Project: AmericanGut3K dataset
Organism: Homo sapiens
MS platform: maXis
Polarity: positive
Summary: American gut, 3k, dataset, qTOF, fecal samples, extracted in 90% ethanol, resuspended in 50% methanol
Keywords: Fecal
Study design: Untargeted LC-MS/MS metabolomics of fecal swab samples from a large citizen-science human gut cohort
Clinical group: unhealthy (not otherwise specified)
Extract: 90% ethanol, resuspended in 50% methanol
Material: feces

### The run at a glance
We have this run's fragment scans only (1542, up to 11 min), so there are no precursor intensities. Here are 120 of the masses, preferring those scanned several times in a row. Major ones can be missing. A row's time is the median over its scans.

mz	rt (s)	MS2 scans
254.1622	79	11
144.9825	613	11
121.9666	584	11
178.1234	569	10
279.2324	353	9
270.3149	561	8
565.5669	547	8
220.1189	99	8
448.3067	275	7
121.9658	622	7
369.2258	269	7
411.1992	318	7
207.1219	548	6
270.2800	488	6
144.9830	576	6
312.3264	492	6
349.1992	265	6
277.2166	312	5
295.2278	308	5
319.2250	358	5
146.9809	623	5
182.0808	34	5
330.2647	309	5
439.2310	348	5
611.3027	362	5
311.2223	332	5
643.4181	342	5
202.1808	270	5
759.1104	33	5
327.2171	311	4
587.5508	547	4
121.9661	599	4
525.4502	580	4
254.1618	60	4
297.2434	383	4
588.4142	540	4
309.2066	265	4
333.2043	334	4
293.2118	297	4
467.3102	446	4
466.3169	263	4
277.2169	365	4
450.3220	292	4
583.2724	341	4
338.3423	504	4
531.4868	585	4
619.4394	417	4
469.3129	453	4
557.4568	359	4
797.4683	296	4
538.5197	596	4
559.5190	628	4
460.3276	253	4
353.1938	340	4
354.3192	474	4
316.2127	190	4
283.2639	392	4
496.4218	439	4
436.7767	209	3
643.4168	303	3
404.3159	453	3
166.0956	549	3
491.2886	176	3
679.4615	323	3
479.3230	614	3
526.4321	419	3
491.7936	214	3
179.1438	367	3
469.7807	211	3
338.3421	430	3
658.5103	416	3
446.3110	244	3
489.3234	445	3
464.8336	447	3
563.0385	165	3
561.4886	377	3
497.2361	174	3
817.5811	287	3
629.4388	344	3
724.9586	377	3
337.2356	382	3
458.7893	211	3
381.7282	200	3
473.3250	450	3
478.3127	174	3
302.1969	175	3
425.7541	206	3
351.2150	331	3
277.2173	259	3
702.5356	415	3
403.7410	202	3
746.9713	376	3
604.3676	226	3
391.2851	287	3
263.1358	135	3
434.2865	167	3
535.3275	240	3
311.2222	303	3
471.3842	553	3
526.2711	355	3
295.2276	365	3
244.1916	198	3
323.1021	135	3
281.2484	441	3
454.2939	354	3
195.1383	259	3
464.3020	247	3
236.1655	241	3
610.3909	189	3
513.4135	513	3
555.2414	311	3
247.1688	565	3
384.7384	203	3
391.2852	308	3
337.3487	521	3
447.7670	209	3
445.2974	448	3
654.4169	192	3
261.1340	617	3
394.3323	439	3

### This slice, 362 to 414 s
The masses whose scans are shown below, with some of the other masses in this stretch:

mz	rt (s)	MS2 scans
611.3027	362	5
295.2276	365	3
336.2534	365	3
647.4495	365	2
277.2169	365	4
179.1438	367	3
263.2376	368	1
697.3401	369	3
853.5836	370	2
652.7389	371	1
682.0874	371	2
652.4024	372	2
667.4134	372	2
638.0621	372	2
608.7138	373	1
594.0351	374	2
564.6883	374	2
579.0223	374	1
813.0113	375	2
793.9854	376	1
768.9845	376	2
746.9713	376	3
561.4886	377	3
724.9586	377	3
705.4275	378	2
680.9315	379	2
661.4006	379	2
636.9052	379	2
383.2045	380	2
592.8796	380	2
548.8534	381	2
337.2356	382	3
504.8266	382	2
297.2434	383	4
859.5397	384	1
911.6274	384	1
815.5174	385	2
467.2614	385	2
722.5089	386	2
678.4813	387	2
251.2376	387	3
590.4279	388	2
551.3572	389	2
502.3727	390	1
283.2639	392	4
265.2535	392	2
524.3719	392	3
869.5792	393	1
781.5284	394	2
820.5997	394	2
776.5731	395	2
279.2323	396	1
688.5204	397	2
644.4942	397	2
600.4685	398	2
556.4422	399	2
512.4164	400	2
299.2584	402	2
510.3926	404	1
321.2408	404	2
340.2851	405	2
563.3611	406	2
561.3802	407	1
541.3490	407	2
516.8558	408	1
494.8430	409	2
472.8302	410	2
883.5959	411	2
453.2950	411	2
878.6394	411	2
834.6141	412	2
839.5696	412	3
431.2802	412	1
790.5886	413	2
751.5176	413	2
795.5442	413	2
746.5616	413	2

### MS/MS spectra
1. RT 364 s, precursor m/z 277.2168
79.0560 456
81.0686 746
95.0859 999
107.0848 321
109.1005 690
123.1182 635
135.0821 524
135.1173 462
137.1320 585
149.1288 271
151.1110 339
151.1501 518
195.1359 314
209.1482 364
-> By mass alone: 137.1320 C10H17+, 135.1173 C10H15+, 95.0859 C7H11+.

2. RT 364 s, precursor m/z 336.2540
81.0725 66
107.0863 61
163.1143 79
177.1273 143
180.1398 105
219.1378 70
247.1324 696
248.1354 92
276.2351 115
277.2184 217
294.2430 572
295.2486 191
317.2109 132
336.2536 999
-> Likely formula C20H33NO3 ([M+H]+, ion C20H34NO3+).

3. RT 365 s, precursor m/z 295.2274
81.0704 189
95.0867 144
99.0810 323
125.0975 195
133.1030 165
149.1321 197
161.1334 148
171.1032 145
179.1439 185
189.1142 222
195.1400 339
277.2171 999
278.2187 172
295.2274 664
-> Composition C18H31O3+; not identified further. Estimated probability 1.00.
Peak assignments:
  295.2274 = C18H31O3+ (precursor)
  277.2171 = C18H29O2+ loss of H2O
  179.1439 = C12H19O+ loss of C6H12O2
  161.1334 = C12H17+ loss of C6H14O3
  149.1321 = C11H17+ loss of C7H14O3
  99.0810 = C6H11O+ loss of C12H20O2
  95.0867 = C7H11+
  81.0704 = C6H9+

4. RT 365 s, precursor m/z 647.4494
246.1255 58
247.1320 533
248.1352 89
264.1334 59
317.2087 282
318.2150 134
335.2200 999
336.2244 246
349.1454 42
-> Composition C36H64NaO8+; not identified further. Estimated probability 0.93.
Peak assignments:
  317.2087 = C18H30NaO3+

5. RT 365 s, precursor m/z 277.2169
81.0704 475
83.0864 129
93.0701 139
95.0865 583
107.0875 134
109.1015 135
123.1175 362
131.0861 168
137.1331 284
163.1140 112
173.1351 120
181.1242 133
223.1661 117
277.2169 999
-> Composition C18H29O2+; not identified further. Estimated probability 1.00.
Peak assignments:
  277.2169 = C18H29O2+ (precursor)
  137.1331 = C10H17+ loss of C8H12O2
  131.0861 = C10H11+ loss of C8H18O2
  123.1175 = C9H15+ loss of C9H14O2
  109.1015 = C8H13+ loss of C10H16O2
  95.0865 = C7H11+ loss of C11H18O2
  93.0701 = C7H9+ loss of C11H20O2
  83.0864 = C6H11+ loss of C12H18O2
  81.0704 = C6H9+ loss of C12H20O2

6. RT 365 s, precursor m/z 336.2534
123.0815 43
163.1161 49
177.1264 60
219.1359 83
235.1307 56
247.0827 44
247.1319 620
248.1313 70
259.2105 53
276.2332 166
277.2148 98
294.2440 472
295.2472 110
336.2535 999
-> Likely formula C20H33NO3 ([M+H]+, ion C20H34NO3+).

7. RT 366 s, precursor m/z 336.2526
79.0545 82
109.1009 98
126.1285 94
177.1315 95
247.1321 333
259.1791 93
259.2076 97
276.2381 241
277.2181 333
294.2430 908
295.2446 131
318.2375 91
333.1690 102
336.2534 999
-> Composition C20H34NO3+; not identified further. Estimated probability 0.93.
Peak assignments:
  336.2534 = C20H34NO3+ (precursor)
  294.2430 = C18H32NO2+ loss of C2H2O
  277.2181 = C18H29O2+ loss of C2H5NO
  259.2076 = C18H27O+ loss of C2H7NO2
  126.1285 = C8H16N+
  109.1009 = C8H13+
  79.0545 = C6H7+

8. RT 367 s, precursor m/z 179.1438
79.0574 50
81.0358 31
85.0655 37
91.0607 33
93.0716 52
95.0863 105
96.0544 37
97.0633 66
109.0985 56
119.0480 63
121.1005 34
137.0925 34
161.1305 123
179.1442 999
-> Composition C12H19O+; not identified further.

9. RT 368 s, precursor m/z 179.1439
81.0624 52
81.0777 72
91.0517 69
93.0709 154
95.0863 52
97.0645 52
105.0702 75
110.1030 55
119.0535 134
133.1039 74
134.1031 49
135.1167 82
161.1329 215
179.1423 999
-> Composition C12H19O+; not identified further.

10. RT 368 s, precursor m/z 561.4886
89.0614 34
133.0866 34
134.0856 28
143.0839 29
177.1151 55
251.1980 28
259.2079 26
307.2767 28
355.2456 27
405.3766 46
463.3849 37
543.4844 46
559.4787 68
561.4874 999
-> By mass alone: 133.0866 C6H13O3+.

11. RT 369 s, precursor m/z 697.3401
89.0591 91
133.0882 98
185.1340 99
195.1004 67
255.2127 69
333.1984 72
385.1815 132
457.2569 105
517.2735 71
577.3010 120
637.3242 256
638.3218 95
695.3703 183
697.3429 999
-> Ion formula probably C33H54NaO14+. This scan alone may not settle the call. Estimated probability 0.80.
Peak assignments:
  697.3429 = C33H54NaO14+ (precursor)
  457.2569 = C25H38NaO6+
  385.1815 = C17H30NaO8+
  255.2127 = C19H27+
  195.1004 = C9H16NaO3+
  185.1340 = C14H17+
  89.0591 = C4H9O2+

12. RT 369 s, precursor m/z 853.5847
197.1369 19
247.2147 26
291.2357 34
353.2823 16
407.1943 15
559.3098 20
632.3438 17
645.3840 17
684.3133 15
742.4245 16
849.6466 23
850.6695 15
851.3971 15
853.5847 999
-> Ion formula probably C42H86NaO15+. This ion alone may not settle the call.

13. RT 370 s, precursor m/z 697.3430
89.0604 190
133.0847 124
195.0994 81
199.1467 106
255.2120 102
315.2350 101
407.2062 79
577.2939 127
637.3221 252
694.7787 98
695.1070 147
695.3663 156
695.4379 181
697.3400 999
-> Ion formula probably C33H54NaO14+. This scan alone may not settle the call.

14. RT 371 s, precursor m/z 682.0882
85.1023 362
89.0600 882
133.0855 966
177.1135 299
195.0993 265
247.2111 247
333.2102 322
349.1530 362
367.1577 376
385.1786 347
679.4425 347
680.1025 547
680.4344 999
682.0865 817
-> By mass alone: 89.0600 C4H9O2+, 85.1023 C6H13+.

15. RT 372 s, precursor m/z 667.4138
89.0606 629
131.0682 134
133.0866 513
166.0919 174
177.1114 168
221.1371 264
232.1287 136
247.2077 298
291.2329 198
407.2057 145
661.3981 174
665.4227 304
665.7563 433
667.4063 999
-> By mass alone: 133.0866 C6H13O3+, 89.0606 C4H9O2+.

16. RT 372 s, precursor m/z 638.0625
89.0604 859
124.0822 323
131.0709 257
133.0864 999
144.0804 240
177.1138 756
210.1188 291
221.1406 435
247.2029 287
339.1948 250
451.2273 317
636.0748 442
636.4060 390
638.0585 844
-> By mass alone: 144.0804 C10H10N+, 133.0864 C6H13O3+, 131.0709 C6H11O3+, 89.0604 C4H9O2+.

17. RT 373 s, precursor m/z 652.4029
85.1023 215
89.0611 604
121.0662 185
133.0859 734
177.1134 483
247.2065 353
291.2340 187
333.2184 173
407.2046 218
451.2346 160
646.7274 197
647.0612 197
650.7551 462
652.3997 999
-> By mass alone: 85.1023 C6H13+.

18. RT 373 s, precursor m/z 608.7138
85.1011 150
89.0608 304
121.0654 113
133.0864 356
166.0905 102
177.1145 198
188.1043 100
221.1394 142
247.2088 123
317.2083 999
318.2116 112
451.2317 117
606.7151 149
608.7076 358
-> By mass alone: 121.0654 C8H9O+, 89.0608 C4H9O2+, 85.1011 C6H13+.

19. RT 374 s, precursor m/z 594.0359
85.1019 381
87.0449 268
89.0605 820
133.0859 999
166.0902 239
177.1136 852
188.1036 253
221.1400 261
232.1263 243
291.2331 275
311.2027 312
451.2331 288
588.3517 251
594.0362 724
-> By mass alone: 89.0605 C4H9O2+, 87.0449 C4H7O2+, 85.1019 C6H13+.

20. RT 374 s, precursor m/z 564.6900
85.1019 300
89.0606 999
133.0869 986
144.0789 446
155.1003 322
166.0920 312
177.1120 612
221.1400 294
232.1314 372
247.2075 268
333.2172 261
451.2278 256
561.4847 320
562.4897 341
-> By mass alone: 133.0869 C6H13O3+, 89.0606 C4H9O2+, 85.1019 C6H13+.

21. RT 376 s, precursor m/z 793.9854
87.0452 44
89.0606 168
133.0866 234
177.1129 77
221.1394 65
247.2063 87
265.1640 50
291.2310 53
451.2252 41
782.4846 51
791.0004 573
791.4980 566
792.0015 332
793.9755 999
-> By mass alone: 133.0866 C6H13O3+, 89.0606 C4H9O2+, 87.0452 C4H7O2+.

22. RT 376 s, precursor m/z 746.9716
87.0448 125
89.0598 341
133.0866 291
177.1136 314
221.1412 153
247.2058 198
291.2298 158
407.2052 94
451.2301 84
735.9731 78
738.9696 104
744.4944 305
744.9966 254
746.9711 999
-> By mass alone: 133.0866 C6H13O3+, 89.0598 C4H9O2+, 87.0448 C4H7O2+.

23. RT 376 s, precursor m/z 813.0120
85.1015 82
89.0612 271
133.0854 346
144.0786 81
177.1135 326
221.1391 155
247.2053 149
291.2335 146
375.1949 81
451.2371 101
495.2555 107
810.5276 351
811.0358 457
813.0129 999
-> By mass alone: 85.1015 C6H13+.

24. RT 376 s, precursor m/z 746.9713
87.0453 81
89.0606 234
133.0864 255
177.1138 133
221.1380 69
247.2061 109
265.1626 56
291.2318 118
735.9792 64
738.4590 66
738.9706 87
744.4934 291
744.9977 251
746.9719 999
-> By mass alone: 133.0864 C6H13O3+, 89.0606 C4H9O2+.

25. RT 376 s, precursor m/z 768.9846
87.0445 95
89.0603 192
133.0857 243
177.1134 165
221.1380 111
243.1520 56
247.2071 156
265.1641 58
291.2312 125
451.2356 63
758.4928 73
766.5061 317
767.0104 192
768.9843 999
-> By mass alone: 89.0603 C4H9O2+, 87.0445 C4H7O2+.

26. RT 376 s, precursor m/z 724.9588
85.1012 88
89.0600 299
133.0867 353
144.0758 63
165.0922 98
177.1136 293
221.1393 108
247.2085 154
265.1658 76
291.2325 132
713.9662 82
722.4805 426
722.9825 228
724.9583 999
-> By mass alone: 165.0922 C10H13O2+, 133.0867 C6H13O3+, 89.0600 C4H9O2+, 85.1012 C6H13+.

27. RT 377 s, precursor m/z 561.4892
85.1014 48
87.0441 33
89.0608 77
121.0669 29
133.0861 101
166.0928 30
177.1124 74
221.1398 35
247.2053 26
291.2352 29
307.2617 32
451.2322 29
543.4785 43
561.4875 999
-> Ion formula probably C36H65O4+. Estimated probability 0.56.
Peak assignments:
  561.4875 = C36H65O4+ (precursor)
  543.4785 = C36H63O3+ loss of H2O
  307.2617 = C20H35O2+
  247.2053 = C17H27O+
  87.0441 = C4H7O2+
  85.1014 = C6H13+

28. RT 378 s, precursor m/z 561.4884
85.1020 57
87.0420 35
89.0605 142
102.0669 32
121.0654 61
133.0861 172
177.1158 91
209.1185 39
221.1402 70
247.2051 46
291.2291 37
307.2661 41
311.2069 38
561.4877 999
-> Ion formula probably C36H65O4+.

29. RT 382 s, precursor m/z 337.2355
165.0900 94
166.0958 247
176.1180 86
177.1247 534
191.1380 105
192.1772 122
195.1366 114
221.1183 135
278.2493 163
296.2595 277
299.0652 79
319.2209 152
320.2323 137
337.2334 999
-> Unassigned.

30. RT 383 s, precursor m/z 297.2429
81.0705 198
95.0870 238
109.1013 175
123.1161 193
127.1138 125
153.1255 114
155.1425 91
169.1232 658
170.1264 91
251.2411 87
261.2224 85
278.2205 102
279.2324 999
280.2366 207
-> Composition C18H33O3+; not identified further. Estimated probability 1.00.
Peak assignments:
  279.2324 = C18H31O2+ loss of H2O
  261.2224 = C18H29O+ loss of 2 H2O
  169.1232 = C10H17O2+ loss of C8H16O
  155.1425 = C10H19O+ loss of C8H14O2
  123.1161 = C9H15+ loss of C9H18O3
  109.1013 = C8H13+ loss of C10H20O3
  81.0705 = C6H9+

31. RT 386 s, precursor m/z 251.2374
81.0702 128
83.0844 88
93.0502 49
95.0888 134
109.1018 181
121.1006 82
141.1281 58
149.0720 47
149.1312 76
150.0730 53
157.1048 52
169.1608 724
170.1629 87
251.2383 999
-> Likely formula C17H30O ([M+H]+, ion C17H31O+).

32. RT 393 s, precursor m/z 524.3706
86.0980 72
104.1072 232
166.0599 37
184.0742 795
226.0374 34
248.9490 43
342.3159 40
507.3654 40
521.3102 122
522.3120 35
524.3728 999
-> Fragments are those of a lysophosphatidylcholine. Mass fits LPC 18:0, C26H54NO7P, as [M+H]+.
Peak assignments:
  524.3728 = C26H55NO7P+ (precursor)
  342.3159 = C24H40N+
  184.0742 = C5H15NO4P+
  104.1072 = C5H14NO+

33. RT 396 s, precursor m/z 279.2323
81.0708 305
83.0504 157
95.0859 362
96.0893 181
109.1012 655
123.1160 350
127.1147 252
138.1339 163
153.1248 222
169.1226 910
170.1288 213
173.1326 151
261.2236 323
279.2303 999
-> Composition C18H31O2+; not identified further. Estimated probability 0.99.
Peak assignments:
  279.2303 = C18H31O2+ (precursor)
  169.1226 = C10H17O2+ loss of C8H14
  123.1160 = C9H15+ loss of C9H16O2
  109.1012 = C8H13+ loss of C10H18O2
  95.0859 = C7H11+ loss of C11H20O2
  81.0708 = C6H9+ loss of C12H22O2

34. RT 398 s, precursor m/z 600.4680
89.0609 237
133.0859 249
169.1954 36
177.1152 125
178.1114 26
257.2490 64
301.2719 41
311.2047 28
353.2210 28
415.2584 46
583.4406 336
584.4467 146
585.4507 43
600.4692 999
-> Composition C30H66NO10+; not identified further. Estimated probability 0.99. Likely class: Organooxygen compounds.
Peak assignments:
  600.4692 = C30H66NO10+ (precursor)
  583.4406 = C30H63O10+ loss of NH3
  257.2490 = C16H33O2+
  177.1152 = C11H15NO+•
  169.1954 = C12H25+
  133.0859 = C6H13O3+
  89.0609 = C4H9O2+

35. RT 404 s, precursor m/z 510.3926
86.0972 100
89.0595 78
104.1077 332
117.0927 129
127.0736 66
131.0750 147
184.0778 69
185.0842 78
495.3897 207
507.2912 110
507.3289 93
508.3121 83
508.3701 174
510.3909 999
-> Ion formula probably C26H57NO6P+.

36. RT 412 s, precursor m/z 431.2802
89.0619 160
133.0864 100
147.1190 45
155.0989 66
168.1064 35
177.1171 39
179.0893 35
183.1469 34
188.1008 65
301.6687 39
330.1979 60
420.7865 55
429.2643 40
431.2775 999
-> By mass alone: 133.0864 C6H13O3+.

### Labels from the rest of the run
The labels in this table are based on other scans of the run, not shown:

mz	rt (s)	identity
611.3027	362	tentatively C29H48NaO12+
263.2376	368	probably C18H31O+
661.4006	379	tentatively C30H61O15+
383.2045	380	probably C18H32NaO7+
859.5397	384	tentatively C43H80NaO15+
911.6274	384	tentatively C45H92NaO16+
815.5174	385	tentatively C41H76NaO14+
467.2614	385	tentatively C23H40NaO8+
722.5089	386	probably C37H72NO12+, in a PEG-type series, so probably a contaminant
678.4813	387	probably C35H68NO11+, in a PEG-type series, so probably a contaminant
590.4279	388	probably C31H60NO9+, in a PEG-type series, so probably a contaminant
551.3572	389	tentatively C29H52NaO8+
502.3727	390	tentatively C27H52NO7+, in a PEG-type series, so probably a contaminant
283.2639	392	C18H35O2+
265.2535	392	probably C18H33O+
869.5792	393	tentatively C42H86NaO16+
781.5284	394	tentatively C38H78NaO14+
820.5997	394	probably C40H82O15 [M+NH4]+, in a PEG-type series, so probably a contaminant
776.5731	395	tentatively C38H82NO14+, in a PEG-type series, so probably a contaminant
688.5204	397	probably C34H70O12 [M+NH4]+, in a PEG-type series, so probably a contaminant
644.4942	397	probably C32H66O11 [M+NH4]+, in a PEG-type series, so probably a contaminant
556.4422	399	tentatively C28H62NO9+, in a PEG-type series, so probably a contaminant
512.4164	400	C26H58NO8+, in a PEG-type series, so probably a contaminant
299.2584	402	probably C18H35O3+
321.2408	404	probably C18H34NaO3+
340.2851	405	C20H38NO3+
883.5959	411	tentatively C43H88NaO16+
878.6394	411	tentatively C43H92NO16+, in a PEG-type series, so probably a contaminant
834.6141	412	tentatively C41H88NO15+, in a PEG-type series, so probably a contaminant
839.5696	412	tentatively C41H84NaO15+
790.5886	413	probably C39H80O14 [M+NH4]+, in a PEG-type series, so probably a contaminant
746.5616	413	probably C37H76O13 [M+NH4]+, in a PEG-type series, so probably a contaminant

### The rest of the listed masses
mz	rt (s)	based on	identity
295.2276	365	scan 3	C18H31O3+
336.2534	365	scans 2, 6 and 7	probably C20H33NO3 [M+H]+
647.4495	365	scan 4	C36H64NaO8+
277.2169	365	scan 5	C18H29O2+
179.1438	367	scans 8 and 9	probably C12H19O+
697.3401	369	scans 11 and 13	tentatively C33H54NaO14+
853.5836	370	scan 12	tentatively C42H86NaO15+
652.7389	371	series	probably a PEG-type polymer or detergent, one of a series 44.026 Da apart in neutral mass
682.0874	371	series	probably a PEG-type polymer or detergent, one of a series 44.026 Da apart in neutral mass
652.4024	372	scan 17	unknown
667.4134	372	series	probably a PEG-type polymer or detergent, one of a series 44.026 Da apart in neutral mass
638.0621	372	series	probably a PEG-type polymer or detergent, one of a series 44.026 Da apart in neutral mass
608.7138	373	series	probably a PEG-type polymer or detergent, one of a series 44.026 Da apart in neutral mass
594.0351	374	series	probably a PEG-type polymer or detergent, one of a series 44.026 Da apart in neutral mass
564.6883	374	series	probably a PEG-type polymer or detergent, one of a series 44.026 Da apart in neutral mass
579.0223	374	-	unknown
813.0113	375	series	probably a PEG-type polymer or detergent, one of a series 44.026 Da apart in neutral mass
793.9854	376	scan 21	unknown
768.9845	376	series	probably a PEG-type polymer or detergent, one of a series 44.026 Da apart in neutral mass
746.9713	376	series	probably a PEG-type polymer or detergent, one of a series 44.026 Da apart in neutral mass
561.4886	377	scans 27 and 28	tentatively C36H65O4+
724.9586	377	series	probably a PEG-type polymer or detergent, one of a series 44.026 Da apart in neutral mass
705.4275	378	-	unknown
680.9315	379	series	probably a PEG-type polymer or detergent, one of a series 44.026 Da apart in neutral mass
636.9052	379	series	probably a PEG-type polymer or detergent, one of a series 44.026 Da apart in neutral mass
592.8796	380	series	probably a PEG-type polymer or detergent, one of a series 44.026 Da apart in neutral mass
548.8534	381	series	probably a PEG-type polymer or detergent, one of a series 44.026 Da apart in neutral mass
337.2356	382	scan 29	unknown
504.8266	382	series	probably a PEG-type polymer or detergent, one of a series 44.026 Da apart in neutral mass
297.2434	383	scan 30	C18H33O3+
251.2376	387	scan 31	probably C17H30O [M+H]+
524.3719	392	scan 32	LPC 18:0, C26H54NO7P [M+H]+
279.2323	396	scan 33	C18H31O2+
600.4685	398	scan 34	C30H66NO10+, in a PEG-type series, so probably a contaminant
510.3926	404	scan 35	tentatively C26H57NO6P+
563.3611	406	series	probably a PEG-type polymer or detergent, one of a series 44.026 Da apart in neutral mass
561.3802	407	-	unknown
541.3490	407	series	probably a PEG-type polymer or detergent, one of a series 44.026 Da apart in neutral mass
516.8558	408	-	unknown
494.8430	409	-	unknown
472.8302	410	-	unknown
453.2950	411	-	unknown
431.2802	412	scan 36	unknown
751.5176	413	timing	probably [M+Na]+ of the molecule that gives 746.5616 (C37H76O13), in a PEG-type series, so probably a contaminant
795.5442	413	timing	probably [M+Na]+ of the molecule that gives 790.5886 (C39H80O14), in a PEG-type series, so probably a contaminant

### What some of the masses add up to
- At 413 s, 2 masses probably come from one molecule, C39H80O14, in a PEG-type series, so probably a contaminant: 790.5886 [M+NH4]+ and 795.5442 [M+Na]+.
- At 413 s, 2 masses probably come from one molecule, C37H76O13, in a PEG-type series, so probably a contaminant: 746.5616 [M+NH4]+ and 751.5176 [M+Na]+.